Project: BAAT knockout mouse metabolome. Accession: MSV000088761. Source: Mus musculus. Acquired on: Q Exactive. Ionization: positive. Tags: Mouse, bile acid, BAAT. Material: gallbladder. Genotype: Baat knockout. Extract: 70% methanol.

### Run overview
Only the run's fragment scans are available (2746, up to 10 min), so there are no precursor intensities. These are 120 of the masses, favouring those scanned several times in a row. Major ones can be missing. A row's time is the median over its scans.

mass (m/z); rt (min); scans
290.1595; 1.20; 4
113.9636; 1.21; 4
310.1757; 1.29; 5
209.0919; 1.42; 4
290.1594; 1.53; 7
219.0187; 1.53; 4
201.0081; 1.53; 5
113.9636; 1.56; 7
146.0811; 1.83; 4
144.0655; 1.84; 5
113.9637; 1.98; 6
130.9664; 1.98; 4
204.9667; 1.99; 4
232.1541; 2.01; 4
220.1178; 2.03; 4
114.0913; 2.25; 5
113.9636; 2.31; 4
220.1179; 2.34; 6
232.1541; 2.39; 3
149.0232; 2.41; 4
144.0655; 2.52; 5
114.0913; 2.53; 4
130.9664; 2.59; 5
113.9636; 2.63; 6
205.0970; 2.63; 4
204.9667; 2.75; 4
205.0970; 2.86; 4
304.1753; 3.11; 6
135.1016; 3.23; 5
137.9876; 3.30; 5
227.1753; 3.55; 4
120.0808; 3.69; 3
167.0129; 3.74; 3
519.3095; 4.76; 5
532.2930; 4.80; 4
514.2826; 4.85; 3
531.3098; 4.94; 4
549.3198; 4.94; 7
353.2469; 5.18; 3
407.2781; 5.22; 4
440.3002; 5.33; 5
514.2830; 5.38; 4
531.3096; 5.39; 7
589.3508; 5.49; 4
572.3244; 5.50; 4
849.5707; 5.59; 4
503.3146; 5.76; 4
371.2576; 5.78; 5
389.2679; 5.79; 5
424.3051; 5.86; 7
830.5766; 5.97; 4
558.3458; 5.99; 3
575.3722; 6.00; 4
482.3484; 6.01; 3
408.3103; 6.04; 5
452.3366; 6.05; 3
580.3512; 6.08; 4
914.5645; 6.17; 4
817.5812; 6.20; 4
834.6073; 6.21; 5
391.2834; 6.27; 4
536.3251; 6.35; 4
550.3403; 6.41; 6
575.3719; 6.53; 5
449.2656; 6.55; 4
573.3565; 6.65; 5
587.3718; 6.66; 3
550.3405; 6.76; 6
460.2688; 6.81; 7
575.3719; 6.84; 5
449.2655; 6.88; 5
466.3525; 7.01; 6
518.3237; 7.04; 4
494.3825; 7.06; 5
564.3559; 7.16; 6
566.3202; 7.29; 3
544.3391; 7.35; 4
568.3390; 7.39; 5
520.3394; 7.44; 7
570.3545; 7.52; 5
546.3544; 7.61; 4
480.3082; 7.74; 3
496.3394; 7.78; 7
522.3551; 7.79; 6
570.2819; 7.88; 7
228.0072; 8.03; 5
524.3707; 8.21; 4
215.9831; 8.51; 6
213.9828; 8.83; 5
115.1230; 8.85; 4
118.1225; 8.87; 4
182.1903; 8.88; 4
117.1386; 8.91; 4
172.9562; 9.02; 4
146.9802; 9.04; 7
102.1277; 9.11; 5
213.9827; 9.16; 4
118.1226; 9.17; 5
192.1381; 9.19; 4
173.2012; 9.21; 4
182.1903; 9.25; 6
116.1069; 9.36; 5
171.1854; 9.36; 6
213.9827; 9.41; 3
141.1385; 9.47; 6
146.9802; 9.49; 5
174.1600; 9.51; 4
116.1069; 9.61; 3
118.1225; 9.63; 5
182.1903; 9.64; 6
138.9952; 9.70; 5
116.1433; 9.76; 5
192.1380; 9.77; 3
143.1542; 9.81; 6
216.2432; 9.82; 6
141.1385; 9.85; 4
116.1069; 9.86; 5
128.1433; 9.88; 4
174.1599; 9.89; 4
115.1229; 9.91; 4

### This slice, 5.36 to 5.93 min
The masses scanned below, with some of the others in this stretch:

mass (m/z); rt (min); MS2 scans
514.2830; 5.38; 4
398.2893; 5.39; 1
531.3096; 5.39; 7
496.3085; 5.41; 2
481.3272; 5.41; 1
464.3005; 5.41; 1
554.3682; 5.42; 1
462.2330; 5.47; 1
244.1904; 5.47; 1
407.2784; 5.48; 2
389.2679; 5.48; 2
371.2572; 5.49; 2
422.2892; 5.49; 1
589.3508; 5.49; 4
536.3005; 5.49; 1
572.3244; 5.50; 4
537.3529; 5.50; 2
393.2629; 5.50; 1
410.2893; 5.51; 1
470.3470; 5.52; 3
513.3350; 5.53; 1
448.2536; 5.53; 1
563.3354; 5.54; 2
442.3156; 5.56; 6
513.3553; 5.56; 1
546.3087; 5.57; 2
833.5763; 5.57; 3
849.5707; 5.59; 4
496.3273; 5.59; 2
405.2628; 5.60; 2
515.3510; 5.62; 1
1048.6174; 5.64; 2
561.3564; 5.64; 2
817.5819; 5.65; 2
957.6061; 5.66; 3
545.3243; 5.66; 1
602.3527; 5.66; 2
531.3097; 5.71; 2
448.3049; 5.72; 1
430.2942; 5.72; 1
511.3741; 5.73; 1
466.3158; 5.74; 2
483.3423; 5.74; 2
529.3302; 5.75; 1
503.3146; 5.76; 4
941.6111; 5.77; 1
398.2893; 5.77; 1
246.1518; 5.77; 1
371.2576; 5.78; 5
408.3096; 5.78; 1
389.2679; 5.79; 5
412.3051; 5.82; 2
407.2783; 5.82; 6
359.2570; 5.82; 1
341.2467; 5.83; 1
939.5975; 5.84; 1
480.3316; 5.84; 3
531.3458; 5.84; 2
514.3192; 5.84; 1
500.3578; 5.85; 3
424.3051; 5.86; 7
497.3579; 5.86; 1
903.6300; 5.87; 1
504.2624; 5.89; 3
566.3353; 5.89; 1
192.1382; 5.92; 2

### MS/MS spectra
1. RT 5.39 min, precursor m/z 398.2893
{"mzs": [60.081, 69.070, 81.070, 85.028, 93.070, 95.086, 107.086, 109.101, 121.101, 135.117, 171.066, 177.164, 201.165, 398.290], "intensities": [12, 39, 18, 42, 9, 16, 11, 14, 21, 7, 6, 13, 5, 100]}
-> acylcarnitine; CAR 15:2;O; C22H39NO5; [M+H]+.
Peaks:
  398.290 = C22H40NO5+ precursor
  201.165 = C15H21+
  177.164 = C13H21+
  171.066 = C8H11O4+
  135.117 = C10H15+
  121.101 = C9H13+
  109.101 = C8H13+
  107.086 = C8H11+
  95.086 = C7H11+
  93.070 = C7H9+
  85.028 = C4H5O2+
  81.070 = C6H9+
  69.070 = C5H9+
  60.081 = C3H10N+

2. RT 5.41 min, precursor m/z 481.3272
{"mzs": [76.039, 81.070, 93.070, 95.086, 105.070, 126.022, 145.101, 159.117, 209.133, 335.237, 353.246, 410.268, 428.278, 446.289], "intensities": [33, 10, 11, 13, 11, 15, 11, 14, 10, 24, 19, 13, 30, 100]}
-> Ion formula probably C26H45N2O6+. Class: Steroids and steroid derivatives.
Peaks:
  446.289 = C26H40NO5+
  428.278 = C26H38NO4+
  410.268 = C26H36NO3+
  353.246 = C24H33O2+
  335.237 = C24H31O+
  209.133 = C16H17+
  159.117 = C12H15+
  145.101 = C11H13+
  105.070 = C8H9+
  95.086 = C7H11+
  93.070 = C7H9+
  81.070 = C6H9+
  76.039 = C2H6NO2+

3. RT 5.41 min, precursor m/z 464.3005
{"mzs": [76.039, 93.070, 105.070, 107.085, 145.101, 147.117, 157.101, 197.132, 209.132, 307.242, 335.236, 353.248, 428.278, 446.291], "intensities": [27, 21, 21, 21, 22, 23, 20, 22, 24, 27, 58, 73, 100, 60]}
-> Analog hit: glycodeoxycholic acid | CC(CCC(=O)NCC(=O)O)C1CCC2C3CCC4CC(O)CCC4(C)C3CC(O)C12C | [M+H]+ | delta +13.9793 | +O -H2. Ion C26H42NO6+, neutral C26H41NO6. The link is tentative.
Peaks:
  446.291 = C26H40NO5+
  428.278 = C26H38NO4+
  353.248 = C24H33O2+
  335.236 = C24H31O+
  157.101 = C12H13+
  147.117 = C11H15+
  145.101 = C11H13+
  107.085 = C8H11+
  105.070 = C8H9+
  93.070 = C7H9+
  76.039 = C2H6NO2+

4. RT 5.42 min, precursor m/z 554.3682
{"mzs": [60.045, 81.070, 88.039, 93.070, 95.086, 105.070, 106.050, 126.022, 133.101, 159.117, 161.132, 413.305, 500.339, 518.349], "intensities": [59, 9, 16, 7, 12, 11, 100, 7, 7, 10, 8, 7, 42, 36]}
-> Likely formula C30H51NO8 ([M+H]+, ion C30H52NO8+). Class: Steroids and steroid derivatives.
Peaks:
  518.349 = C30H48NO6+
  500.339 = C30H46NO5+
  413.305 = C27H41O3+
  161.132 = C12H17+
  159.117 = C12H15+
  133.101 = C10H13+
  106.050 = C3H8NO3+
  105.070 = C8H9+
  95.086 = C7H11+
  93.070 = C7H9+
  88.039 = C3H6NO2+
  81.070 = C6H9+
  60.045 = C2H6NO+

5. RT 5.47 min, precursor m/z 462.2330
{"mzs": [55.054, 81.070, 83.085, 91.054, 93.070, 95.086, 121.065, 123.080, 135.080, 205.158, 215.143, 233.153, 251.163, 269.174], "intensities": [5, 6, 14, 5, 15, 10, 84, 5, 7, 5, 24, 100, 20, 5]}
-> Likely formula C21H32O10 ([M+NH4]+, ion C21H36NO10+).
Peaks:
  269.174 = C15H25O4+
  251.163 = C15H23O3+
  233.153 = C15H21O2+
  215.143 = C15H19O+
  205.158 = C14H21O+
  135.080 = C9H11O+
  123.080 = C8H11O+
  121.065 = C8H9O+
  95.086 = C7H11+
  93.070 = C7H9+
  91.054 = C7H7+
  83.085 = C6H11+
  81.070 = C6H9+
  55.054 = C4H7+

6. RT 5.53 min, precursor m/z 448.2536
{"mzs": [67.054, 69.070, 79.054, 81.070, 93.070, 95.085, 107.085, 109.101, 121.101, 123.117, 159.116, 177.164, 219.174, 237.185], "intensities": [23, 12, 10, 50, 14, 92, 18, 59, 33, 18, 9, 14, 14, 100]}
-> Likely formula C21H34O9 ([M+NH4]+, ion C21H38NO9+).
Peaks:
  237.185 = C15H25O2+
  219.174 = C15H23O+
  177.164 = C13H21+
  159.116 = C12H15+
  123.117 = C9H15+
  121.101 = C9H13+
  109.101 = C8H13+
  107.085 = C8H11+
  95.085 = C7H11+
  93.070 = C7H9+
  81.070 = C6H9+
  79.054 = C6H7+
  69.070 = C5H9+
  67.054 = C5H7+

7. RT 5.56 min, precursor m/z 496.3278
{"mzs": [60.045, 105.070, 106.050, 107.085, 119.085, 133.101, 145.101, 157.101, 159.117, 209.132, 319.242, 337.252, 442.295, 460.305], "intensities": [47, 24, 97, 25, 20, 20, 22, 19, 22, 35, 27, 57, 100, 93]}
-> Tentative: Ser-CA (C27H45NO7, [M+H]+), O=C(O)C(CO)NC(=O)CCC(C)C1CCC2C3C(O)CC4CC(O)CCC4(C)C3CC(O)C12C, or a close isomer. Ambiguous: Ser-aMCA (CC(CCC(=O)NC(CO)C(=O)O)C1CCC2C3C(O)C(O)C4CC(O)CCC4(C)C3CCC12C) fits too. Compound class: Steroids and steroid derivatives.
Peaks:
  460.305 = C27H42NO5+
  442.295 = C27H40NO4+
  337.252 = C24H33O+
  319.242 = C24H31+
  209.132 = C16H17+
  159.117 = C12H15+
  157.101 = C12H13+
  145.101 = C11H13+
  133.101 = C10H13+
  119.085 = C9H11+
  107.085 = C8H11+
  106.050 = C3H8NO3+
  105.070 = C8H9+

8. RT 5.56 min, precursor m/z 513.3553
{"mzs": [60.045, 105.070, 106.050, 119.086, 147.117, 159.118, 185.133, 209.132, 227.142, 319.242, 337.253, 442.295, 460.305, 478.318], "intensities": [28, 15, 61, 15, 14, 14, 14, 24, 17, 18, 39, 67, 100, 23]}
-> Elutes with scan 7, and the two masses fit one molecule, C27H45NO7, as [M+H]+ there and [M+NH4]+ here. [M+NH4]+ of C27H45NO7, probably Ser-CA, CC(CCC(=O)NC(CO)C(=O)O)C1CCC2C3C(O)CC4CC(O)CCC4(C)C3CC(O)C12C. Class: Steroids and steroid derivatives.
Candidates for C27H45NO7 [M+NH4]+, with the chance of each:
  Ser-CA, CC(CCC(=O)NC(CO)C(=O)O)C1CCC2C3C(O)CC4CC(O)CCC4(C)C3CC(O)C12C (0.72)
  none of these (0.28)
Peaks:
  460.305 = C27H42NO5+
  442.295 = C27H40NO4+
  337.253 = C24H33O+
  319.242 = C24H31+
  227.142 = C16H19O+
  209.132 = C16H17+
  159.118 = C12H15+
  147.117 = C11H15+
  119.086 = C9H11+
  106.050 = C3H8NO3+
  105.070 = C8H9+
  60.045 = C2H6NO+

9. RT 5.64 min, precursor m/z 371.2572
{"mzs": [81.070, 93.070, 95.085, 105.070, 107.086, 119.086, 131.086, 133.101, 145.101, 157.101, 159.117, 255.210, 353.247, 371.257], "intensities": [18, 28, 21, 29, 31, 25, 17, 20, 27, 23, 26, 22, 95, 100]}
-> The ion is C24H35O3+. Class: Steroids and steroid derivatives. May be an in-source fragment.
Peaks:
  371.257 = C24H35O3+ precursor
  353.247 = C24H33O2+
  255.210 = C19H27+
  159.117 = C12H15+
  157.101 = C12H13+
  145.101 = C11H13+
  133.101 = C10H13+
  131.086 = C10H11+
  119.086 = C9H11+
  107.086 = C8H11+
  105.070 = C8H9+
  95.085 = C7H11+
  93.070 = C7H9+
  81.070 = C6H9+

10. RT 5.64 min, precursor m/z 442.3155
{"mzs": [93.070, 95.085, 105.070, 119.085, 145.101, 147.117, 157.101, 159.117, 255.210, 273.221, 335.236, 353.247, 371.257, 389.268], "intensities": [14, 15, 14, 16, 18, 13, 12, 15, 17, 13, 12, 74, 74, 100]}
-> Likely formula C24H40O6 ([M+NH4]+, ion C24H44NO6+). Class: Steroids and steroid derivatives.
Candidates for C24H40O6 [M+NH4]+, with the chance of each:
  1b,3a,7b-Trihydroxy-5b-cholanoic acid, CC12CCC3C(C(O)CC4CC(O)CC(O)C43C)C1CCC2C(O)CCCC(=O)O (0.05)
  CC(CC(O)C(=O)O)C1CC(O)C2C3C(O)CC4CC(O)CCC4(C)C3CCC12C (0.04)
  CC(C(O)CC(=O)O)C1CCC2C3C(O)CC4CC(O)CCC4(C)C3CC(O)C12C (0.03)
  none of these (0.88)
Peaks:
  389.268 = C24H37O4+
  371.257 = C24H35O3+
  353.247 = C24H33O2+
  159.117 = C12H15+
  157.101 = C12H13+
  147.117 = C11H15+
  145.101 = C11H13+
  119.085 = C9H11+
  105.070 = C8H9+
  95.085 = C7H11+
  93.070 = C7H9+

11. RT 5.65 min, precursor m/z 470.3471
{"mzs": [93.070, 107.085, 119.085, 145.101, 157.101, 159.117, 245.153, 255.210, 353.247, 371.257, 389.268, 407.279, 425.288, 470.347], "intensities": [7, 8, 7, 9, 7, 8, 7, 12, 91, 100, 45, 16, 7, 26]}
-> Ion formula probably C26H48NO6+. Class: Steroids and steroid derivatives.
Peaks:
  470.347 = C26H48NO6+ precursor
  425.288 = C24H41O6+
  407.279 = C24H39O5+
  389.268 = C24H37O4+
  371.257 = C24H35O3+
  353.247 = C24H33O2+
  255.210 = C19H27+
  245.153 = C16H21O2+
  159.117 = C12H15+
  157.101 = C12H13+
  145.101 = C11H13+
  119.085 = C9H11+
  107.085 = C8H11+
  93.070 = C7H9+

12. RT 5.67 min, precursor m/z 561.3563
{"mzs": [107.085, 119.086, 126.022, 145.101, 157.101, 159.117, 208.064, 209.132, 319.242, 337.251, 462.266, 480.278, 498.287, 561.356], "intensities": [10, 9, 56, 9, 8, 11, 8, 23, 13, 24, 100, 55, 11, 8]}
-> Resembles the [M+NH4]+ spectrum of Taurocholic acid (CC(CCC(=O)NCCS(=O)(=O)O)C1CCC2C3C(O)CC4CC(O)CCC4(C)C3CC(O)C12C, m/z 533.3255); the precursor differs by +C2H4. So [M+NH4]+ of C28H49NO7S. The link is tentative.
Peaks:
  561.356 = C28H53N2O7S+ precursor
  498.287 = C26H44NO6S+
  480.278 = C26H42NO5S+
  462.266 = C26H40NO4S+
  337.251 = C16H37N2O3S+
  319.242 = C16H35N2O2S+
  208.064 = C7H14NO4S+
  159.117 = C12H15+
  157.101 = C12H13+
  145.101 = C11H13+
  126.022 = C2H8NO3S+
  119.086 = C9H11+
  107.085 = C8H11+

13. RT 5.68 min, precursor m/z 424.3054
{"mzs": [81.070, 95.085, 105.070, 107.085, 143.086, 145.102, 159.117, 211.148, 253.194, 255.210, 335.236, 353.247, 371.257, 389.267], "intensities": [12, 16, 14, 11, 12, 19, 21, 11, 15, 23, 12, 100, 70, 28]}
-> Formula C24H38O5, ion [M+NH4]+. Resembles 3-Dehydrocholic acid (CC(CCC(=O)O)C1CCC2C3C(O)CC4CC(=O)CCC4(C)C3CC(O)C12C) but not peak for peak; possibly an isomer. (Lipids and lipid-like molecules > Steroids and steroid derivatives).
Peaks:
  371.257 = C24H35O3+
  353.247 = C24H33O2+
  335.236 = C24H31O+
  211.148 = C16H19+
  159.117 = C12H15+
  145.102 = C11H13+
  143.086 = C11H11+
  107.085 = C8H11+
  105.070 = C8H9+
  95.085 = C7H11+
  81.070 = C6H9+

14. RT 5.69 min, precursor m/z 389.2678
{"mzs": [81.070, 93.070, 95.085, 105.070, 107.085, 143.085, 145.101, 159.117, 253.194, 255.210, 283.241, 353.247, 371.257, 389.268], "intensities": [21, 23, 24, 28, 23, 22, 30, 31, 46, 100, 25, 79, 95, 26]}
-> Appears at about the same time as scan 13, and together they fit one molecule, C24H38O5, as [M+NH4]+ there and [M+H-H2O]+ here. So this ion is probably C24H37O4+.
Peaks:
  389.268 = C24H37O4+ precursor
  371.257 = C24H35O3+
  353.247 = C24H33O2+
  159.117 = C12H15+
  145.101 = C11H13+
  143.085 = C11H11+
  107.085 = C8H11+
  105.070 = C8H9+
  95.085 = C7H11+
  93.070 = C7H9+
  81.070 = C6H9+

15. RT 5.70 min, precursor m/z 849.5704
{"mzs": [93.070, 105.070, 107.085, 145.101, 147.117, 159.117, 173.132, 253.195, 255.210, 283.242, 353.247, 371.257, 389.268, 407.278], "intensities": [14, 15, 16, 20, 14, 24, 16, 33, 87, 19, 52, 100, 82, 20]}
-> Appears at about the same time as scan 10, and together they fit one molecule, C24H40O6, as [M+NH4]+ there and [2M+H]+ here. The ion is then C48H81O12+.
Peaks:
  407.278 = C24H39O5+
  389.268 = C24H37O4+
  371.257 = C24H35O3+
  353.247 = C24H33O2+
  283.242 = C21H31+
  255.210 = C19H27+
  253.195 = C19H25+
  173.132 = C13H17+
  159.117 = C12H15+
  147.117 = C11H15+
  145.101 = C11H13+
  107.085 = C8H11+
  105.070 = C8H9+
  93.070 = C7H9+

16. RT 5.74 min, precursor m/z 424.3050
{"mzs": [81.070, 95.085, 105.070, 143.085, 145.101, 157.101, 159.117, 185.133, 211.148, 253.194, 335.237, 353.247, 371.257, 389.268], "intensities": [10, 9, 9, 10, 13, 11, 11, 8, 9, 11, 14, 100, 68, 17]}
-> Level 2: 3-Dehydrocholic acid | C24H38O5 | [M+NH4]+ | C(CC(=O)O)C(C)C1CCC2C3C(O)CC4CC(=O)CCC4(C)C3CC(O)C12C. (Lipids and lipid-like molecules > Steroids and steroid derivatives).
Peaks:
  371.257 = C24H35O3+
  353.247 = C24H33O2+
  335.237 = C24H31O+
  211.148 = C16H19+
  185.133 = C14H17+
  159.117 = C12H15+
  157.101 = C12H13+
  145.101 = C11H13+
  143.085 = C11H11+
  105.070 = C8H9+
  95.085 = C7H11+
  81.070 = C6H9+

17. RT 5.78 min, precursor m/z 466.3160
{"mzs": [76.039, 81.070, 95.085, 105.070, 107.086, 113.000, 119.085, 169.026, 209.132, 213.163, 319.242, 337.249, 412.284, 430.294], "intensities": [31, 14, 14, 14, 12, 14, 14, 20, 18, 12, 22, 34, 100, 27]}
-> Level 2: glycocholic acid | C26H43NO6 | [M+H]+ | CC(CCC(=O)NCC(=O)O)C1CCC2C3C(O)CC4CC(O)CCC4(C)C3CC(O)C12C Regioisomers cannot be ruled out by MS2. Compound class: Steroids and steroid derivatives.
Peaks:
  430.294 = C26H40NO4+
  412.284 = C26H38NO3+
  319.242 = C24H31+
  213.163 = C16H21+
  209.132 = C16H17+
  119.085 = C9H11+
  107.086 = C8H11+
  105.070 = C8H9+
  95.085 = C7H11+
  81.070 = C6H9+
  76.039 = C2H6NO2+

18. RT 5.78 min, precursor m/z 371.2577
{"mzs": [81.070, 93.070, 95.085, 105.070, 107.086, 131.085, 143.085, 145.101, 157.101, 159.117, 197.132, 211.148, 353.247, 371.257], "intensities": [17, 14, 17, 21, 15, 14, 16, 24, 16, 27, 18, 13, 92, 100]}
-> Comes out with scan 16, and the two masses fit one molecule, C24H38O5, as [M+NH4]+ there and [M+H-2H2O]+ here. That would make the ion C24H35O3+.
Peaks:
  371.257 = C24H35O3+ precursor
  353.247 = C24H33O2+
  211.148 = C16H19+
  197.132 = C15H17+
  159.117 = C12H15+
  157.101 = C12H13+
  145.101 = C11H13+
  143.085 = C11H11+
  131.085 = C10H11+
  107.086 = C8H11+
  105.070 = C8H9+
  95.085 = C7H11+
  93.070 = C7H9+
  81.070 = C6H9+

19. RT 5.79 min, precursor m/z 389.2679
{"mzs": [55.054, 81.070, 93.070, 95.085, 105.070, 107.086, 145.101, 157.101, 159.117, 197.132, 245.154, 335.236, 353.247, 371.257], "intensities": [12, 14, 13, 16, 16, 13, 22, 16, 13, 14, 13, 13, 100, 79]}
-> Elutes with scan 16, and the two masses fit one molecule, C24H38O5, as [M+NH4]+ there and [M+H-H2O]+ here. The ion is then C24H37O4+.
Peaks:
  371.257 = C24H35O3+
  353.247 = C24H33O2+
  335.236 = C24H31O+
  245.154 = C16H21O2+
  197.132 = C15H17+
  159.117 = C12H15+
  157.101 = C12H13+
  145.101 = C11H13+
  107.086 = C8H11+
  105.070 = C8H9+
  95.085 = C7H11+
  93.070 = C7H9+
  81.070 = C6H9+
  55.054 = C4H7+

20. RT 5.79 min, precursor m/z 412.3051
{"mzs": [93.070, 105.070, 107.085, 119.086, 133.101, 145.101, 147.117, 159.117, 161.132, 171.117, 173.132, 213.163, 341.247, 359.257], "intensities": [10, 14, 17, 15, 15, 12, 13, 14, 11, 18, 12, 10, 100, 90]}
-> The ion is C23H42NO5+. Class: Steroids and steroid derivatives.
Peaks:
  359.257 = C23H35O3+
  341.247 = C23H33O2+
  213.163 = C16H21+
  173.132 = C13H17+
  171.117 = C13H15+
  161.132 = C12H17+
  159.117 = C12H15+
  147.117 = C11H15+
  145.101 = C11H13+
  133.101 = C10H13+
  119.086 = C9H11+
  107.085 = C8H11+
  105.070 = C8H9+
  93.070 = C7H9+

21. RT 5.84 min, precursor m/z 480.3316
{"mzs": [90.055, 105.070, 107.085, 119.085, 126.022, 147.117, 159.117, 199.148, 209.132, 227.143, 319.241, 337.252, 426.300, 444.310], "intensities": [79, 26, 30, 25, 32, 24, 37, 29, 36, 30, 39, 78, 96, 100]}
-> The ion is C27H46NO6+. Class: Steroids and steroid derivatives.
Peaks:
  444.310 = C27H42NO4+
  426.300 = C27H40NO3+
  337.252 = C24H33O+
  319.241 = C24H31+
  227.143 = C16H19O+
  209.132 = C16H17+
  199.148 = C15H19+
  159.117 = C12H15+
  147.117 = C11H15+
  119.085 = C9H11+
  107.085 = C8H11+
  105.070 = C8H9+
  90.055 = C3H8NO2+

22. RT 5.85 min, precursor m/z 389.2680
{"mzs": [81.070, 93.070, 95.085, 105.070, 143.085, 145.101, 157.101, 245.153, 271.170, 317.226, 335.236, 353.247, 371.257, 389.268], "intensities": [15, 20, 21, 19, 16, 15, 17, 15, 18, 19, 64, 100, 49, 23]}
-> Elutes with scan 16, and the two masses fit one molecule, C24H38O5, as [M+NH4]+ there and [M+H-H2O]+ here. The ion is then C24H37O4+.
Peaks:
  389.268 = C24H37O4+ precursor
  371.257 = C24H35O3+
  353.247 = C24H33O2+
  335.236 = C24H31O+
  317.226 = C24H29+
  271.170 = C18H23O2+
  245.153 = C16H21O2+
  157.101 = C12H13+
  145.101 = C11H13+
  143.085 = C11H11+
  105.070 = C8H9+
  95.085 = C7H11+
  93.070 = C7H9+
  81.070 = C6H9+

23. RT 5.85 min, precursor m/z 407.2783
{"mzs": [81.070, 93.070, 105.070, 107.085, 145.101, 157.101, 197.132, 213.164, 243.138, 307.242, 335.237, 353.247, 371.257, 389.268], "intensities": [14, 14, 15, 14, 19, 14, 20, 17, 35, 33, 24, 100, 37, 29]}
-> Elutes with scan 16, and together they fit one molecule, C24H38O5, as [M+NH4]+ there and [M+H]+ here. From this scan alone: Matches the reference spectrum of 3-alpha-7-beta-12-keto. Formula C24H38O5, ion [M+H]+, structure C(CC(=O)O)C(C)C1CCC2C3C(O)CC4CC(O)CCC4(C)C3CC(=O)C12C. Regioisomers cannot be ruled out by MS2. Belongs to Lipids and lipid-like molecules > Steroids and steroid derivatives.
Peaks:
  389.268 = C24H37O4+
  371.257 = C24H35O3+
  353.247 = C24H33O2+
  335.237 = C24H31O+
  307.242 = C23H31+
  213.164 = C16H21+
  197.132 = C15H17+
  157.101 = C12H13+
  145.101 = C11H13+
  107.085 = C8H11+
  105.070 = C8H9+
  93.070 = C7H9+
  81.070 = C6H9+

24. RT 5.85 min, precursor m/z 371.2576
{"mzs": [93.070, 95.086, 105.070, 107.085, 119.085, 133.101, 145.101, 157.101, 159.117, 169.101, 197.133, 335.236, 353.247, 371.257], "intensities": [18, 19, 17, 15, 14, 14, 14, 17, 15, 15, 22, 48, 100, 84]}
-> Elutes with scan 16, and together they fit one molecule, C24H38O5, as [M+NH4]+ there and [M+H-2H2O]+ here. So this ion is probably C24H35O3+.
Peaks:
  371.257 = C24H35O3+ precursor
  353.247 = C24H33O2+
  335.236 = C24H31O+
  197.133 = C15H17+
  169.101 = C13H13+
  159.117 = C12H15+
  157.101 = C12H13+
  145.101 = C11H13+
  133.101 = C10H13+
  119.085 = C9H11+
  107.085 = C8H11+
  105.070 = C8H9+
  95.086 = C7H11+
  93.070 = C7H9+

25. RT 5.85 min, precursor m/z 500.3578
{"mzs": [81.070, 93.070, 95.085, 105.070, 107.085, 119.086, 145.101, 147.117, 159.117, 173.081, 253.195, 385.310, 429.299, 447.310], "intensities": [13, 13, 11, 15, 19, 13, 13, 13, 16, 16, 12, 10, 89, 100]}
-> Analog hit: trihydroxycholestanoic acid | CC(CCCC(C)C1CCC2C3C(O)CC4CC(O)CCC4(C)C3CC(O)C12C)C(=O)O | [M+NH4]+ | delta +31.9898 | +O2. Likely C27H46O7, observed as [M+NH4]+. Likely change: two more oxygens. The scaffold is a hypothesis.
Peaks:
  447.310 = C27H43O5+
  429.299 = C27H41O4+
  253.195 = C19H25+
  159.117 = C12H15+
  147.117 = C11H15+
  145.101 = C11H13+
  119.086 = C9H11+
  107.085 = C8H11+
  105.070 = C8H9+
  95.085 = C7H11+
  93.070 = C7H9+
  81.070 = C6H9+

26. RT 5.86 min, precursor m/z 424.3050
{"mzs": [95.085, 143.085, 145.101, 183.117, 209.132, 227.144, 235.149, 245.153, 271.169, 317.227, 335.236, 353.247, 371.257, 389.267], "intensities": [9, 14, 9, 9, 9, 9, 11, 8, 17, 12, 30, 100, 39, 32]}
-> The ion is C24H42NO5+. Class: Steroids and steroid derivatives.
Peaks:
  389.267 = C24H37O4+
  371.257 = C24H35O3+
  353.247 = C24H33O2+
  335.236 = C24H31O+
  227.144 = C16H19O+
  209.132 = C16H17+
  183.117 = C14H15+
  145.101 = C11H13+
  143.085 = C11H11+
  95.085 = C7H11+

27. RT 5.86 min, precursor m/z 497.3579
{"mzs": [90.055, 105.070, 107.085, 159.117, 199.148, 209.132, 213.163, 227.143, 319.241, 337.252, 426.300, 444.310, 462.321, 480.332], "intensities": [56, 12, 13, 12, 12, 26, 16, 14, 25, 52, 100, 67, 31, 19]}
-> Tentatively CC(CCC(=O)NCCC(=O)O)C1CCC2C3C(O)CC4CC(O)CCC4(C)C3CC(O)C12C or a related isomer (C27H45NO6, [M+NH4]+). Class: Steroids and steroid derivatives.
Peaks:
  480.332 = C27H46NO6+
  462.321 = C27H44NO5+
  444.310 = C27H42NO4+
  426.300 = C27H40NO3+
  337.252 = C24H33O+
  319.241 = C24H31+
  227.143 = C16H19O+
  213.163 = C16H21+
  209.132 = C16H17+
  199.148 = C15H19+
  159.117 = C12H15+
  107.085 = C8H11+
  105.070 = C8H9+
  90.055 = C3H8NO2+

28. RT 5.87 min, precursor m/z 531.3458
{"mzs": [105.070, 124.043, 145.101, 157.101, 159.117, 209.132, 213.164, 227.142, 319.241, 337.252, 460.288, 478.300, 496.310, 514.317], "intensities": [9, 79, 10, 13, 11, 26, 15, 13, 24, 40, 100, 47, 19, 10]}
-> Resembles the [M+NH4]+ spectrum of Met-CA (CSCCC(NC(=O)CCC(C)C1CCC2C3C(O)CC4CC(O)CCC4(C)C3CC(O)C12C)C(=O)O, m/z 557.3619); the precursor differs by -C2H2. Ion C27H51N2O6S+, neutral C27H47NO6S. Reads as C2H2 fewer. The formula is firmer than the structure.
Peaks:
  496.310 = C27H46NO5S+
  478.300 = C27H44NO4S+
  460.288 = C27H42NO3S+
  227.142 = C16H19O+
  213.164 = C16H21+
  159.117 = C12H15+
  157.101 = C12H13+
  145.101 = C11H13+
  124.043 = C3H10NO2S+
  105.070 = C8H9+

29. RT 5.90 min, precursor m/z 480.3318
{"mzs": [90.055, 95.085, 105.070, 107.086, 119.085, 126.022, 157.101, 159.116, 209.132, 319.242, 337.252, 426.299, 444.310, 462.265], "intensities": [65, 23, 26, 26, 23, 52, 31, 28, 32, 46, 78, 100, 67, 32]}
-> Comes out with scan 27, and together they fit one molecule, C27H45NO6, as [M+NH4]+ there and [M+H]+ here. So this ion is probably C27H46NO6+.
Peaks:
  444.310 = C27H42NO4+
  426.299 = C27H40NO3+
  337.252 = C24H33O+
  319.242 = C24H31+
  209.132 = C16H17+
  159.116 = C12H15+
  157.101 = C12H13+
  119.085 = C9H11+
  107.086 = C8H11+
  105.070 = C8H9+
  95.085 = C7H11+
  90.055 = C3H8NO2+

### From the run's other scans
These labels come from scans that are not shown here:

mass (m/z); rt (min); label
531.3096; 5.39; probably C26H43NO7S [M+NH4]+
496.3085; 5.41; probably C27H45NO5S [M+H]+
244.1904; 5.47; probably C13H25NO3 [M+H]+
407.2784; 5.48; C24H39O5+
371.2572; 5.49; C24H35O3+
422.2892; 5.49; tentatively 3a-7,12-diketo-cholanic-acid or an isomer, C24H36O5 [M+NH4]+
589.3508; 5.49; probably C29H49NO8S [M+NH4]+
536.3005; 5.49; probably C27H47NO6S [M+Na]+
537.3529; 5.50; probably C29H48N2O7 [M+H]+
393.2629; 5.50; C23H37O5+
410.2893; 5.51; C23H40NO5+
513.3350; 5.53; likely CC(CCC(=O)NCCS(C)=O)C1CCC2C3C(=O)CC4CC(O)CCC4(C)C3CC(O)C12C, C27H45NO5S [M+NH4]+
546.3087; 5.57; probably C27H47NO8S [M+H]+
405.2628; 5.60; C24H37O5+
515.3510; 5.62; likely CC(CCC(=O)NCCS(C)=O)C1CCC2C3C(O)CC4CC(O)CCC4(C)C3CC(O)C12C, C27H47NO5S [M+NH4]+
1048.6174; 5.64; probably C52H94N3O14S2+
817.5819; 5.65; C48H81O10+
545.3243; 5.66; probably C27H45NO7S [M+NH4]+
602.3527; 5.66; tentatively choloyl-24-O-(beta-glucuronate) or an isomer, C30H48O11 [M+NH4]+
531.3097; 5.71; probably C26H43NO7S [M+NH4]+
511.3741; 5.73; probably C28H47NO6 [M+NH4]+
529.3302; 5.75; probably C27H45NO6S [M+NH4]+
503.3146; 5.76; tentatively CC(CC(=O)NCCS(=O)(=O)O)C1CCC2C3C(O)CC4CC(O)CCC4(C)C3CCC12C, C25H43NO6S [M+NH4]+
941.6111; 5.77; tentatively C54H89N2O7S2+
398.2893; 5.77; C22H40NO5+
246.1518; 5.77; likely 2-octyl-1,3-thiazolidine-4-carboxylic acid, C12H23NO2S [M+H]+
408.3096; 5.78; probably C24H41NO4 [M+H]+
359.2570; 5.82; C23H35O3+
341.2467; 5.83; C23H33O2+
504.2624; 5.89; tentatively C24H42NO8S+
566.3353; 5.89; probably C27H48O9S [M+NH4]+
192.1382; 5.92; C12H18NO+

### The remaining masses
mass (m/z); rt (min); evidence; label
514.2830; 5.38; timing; probably [M+H]+ of the molecule that gives 531.3096 (C26H43NO7S)
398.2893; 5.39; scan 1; CAR 15:2;O, C22H39NO5 [M+H]+
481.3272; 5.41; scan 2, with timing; probably [M+NH4]+ of the molecule that gives 464.3005 (C26H41NO6)
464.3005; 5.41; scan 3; probably C26H41NO6 [M+H]+
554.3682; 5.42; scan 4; probably C30H51NO8 [M+H]+
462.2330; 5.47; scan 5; probably C21H32O10 [M+NH4]+
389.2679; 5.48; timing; probably [M+H-2H2O]+ of the molecule that gives 442.3156 (C24H40O6)
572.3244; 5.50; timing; probably [M+H]+ of the molecule that gives 589.3508 (C29H49NO8S)
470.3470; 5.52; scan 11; tentatively C26H48NO6+
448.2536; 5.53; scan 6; probably C21H34O9 [M+NH4]+
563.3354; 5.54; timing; probably [M+NH4]+ of the molecule that gives 546.3087 (C27H47NO8S)
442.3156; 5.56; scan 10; probably C24H40O6 [M+NH4]+
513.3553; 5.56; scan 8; likely Ser-CA, C27H45NO7 [M+NH4]+
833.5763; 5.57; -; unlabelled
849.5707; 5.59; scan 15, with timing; probably [2M+H]+ of the molecule that gives 442.3156 (C24H40O6)
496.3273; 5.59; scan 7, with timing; probably [M+H]+ of the molecule that gives 513.3553 (likely Ser-CA)
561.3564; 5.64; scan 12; probably C28H49NO7S [M+NH4]+
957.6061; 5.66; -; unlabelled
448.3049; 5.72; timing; probably [M+H-H2O]+ of the molecule that gives 466.3158 (putatively glycocholic acid)
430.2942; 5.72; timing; probably [M+H-2H2O]+ of the molecule that gives 466.3158 (putatively glycocholic acid)
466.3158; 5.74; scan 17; putatively glycocholic acid, C26H43NO6 [M+H]+
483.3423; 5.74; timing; probably [M+NH4]+ of the molecule that gives 466.3158 (putatively glycocholic acid)
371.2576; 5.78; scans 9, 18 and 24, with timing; probably [M+H-2H2O]+ of the molecule that gives 407.2783 (putatively 3-alpha-7-beta-12-keto)
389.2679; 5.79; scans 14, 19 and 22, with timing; probably [M+H-H2O]+ of the molecule that gives 407.2783 (putatively 3-alpha-7-beta-12-keto)
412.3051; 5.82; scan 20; C23H42NO5+
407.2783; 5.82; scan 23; putatively 3-alpha-7-beta-12-keto, C24H38O5 [M+H]+
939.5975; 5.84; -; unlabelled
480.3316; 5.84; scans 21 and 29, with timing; probably [M+H]+ of the molecule that gives 497.3579 (C27H45NO6)
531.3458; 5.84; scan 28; probably C27H47NO6S [M+NH4]+
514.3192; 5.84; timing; probably [M+H]+ of the molecule that gives 531.3458 (C27H47NO6S)
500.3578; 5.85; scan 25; probably C27H46O7 [M+NH4]+
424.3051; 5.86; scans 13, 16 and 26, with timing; putatively 3-Dehydrocholic acid, C24H38O5 [M+NH4]+, though it may just be [M+NH4]+ of the molecule that gives 407.2783 (putatively 3-alpha-7-beta-12-keto)
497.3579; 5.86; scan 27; tentatively CC(CCC(=O)NCCC(=O)O)C1CCC2C3C(O)CC4CC(O)CCC4(C)C3CC(O)C12C or an isomer, C27H45NO6 [M+NH4]+
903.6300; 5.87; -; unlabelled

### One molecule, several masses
- At 5.39 min, 2 masses probably come from one molecule, C26H43NO7S: 531.3096 [M+NH4]+ and 514.2830 [M+H]+.
- At 5.41 min, 2 masses probably come from one molecule, C26H41NO6: 464.3005 [M+H]+ and 481.3272 [M+NH4]+.
- At 5.49 min, 2 masses probably come from one molecule, C29H49NO8S: 589.3508 [M+NH4]+ and 572.3244 [M+H]+.
- At 5.56 min, 3 masses probably come from one molecule, C24H40O6: 442.3156 [M+NH4]+, 389.2679 [M+H-2H2O]+ and 849.5707 [2M+H]+.
- At 5.56 min, 2 masses probably come from one molecule, likely Ser-CA (C27H45NO7): 513.3553 [M+NH4]+ and 496.3273 [M+H]+.
- At 5.57 min, 2 masses probably come from one molecule, C27H47NO8S: 546.3087 [M+H]+ and 563.3354 [M+NH4]+.
- At 5.74 min, 4 masses probably come from one molecule, putatively glycocholic acid (C26H43NO6): 466.3158 [M+H]+, 483.3423 [M+NH4]+, 448.3049 [M+H-H2O]+ and 430.2942 [M+H-2H2O]+.
- At 5.82 min, 3 masses probably come from one molecule, putatively 3-alpha-7-beta-12-keto (C24H38O5): 407.2783 [M+H]+, 389.2679 [M+H-H2O]+ and 371.2576 [M+H-2H2O]+.
- At 5.84 min, 2 masses probably come from one molecule, C27H47NO6S: 531.3458 [M+NH4]+ and 514.3192 [M+H]+.
- At 5.86 min, 2 masses probably come from one molecule, tentatively CC(CCC(=O)NCCC(=O)O)C1CCC2C3C(O)CC4CC(O)CCC4(C)C3CC(O)C12C or an isomer (C27H45NO6): 497.3579 [M+NH4]+ and 480.3316 [M+H]+.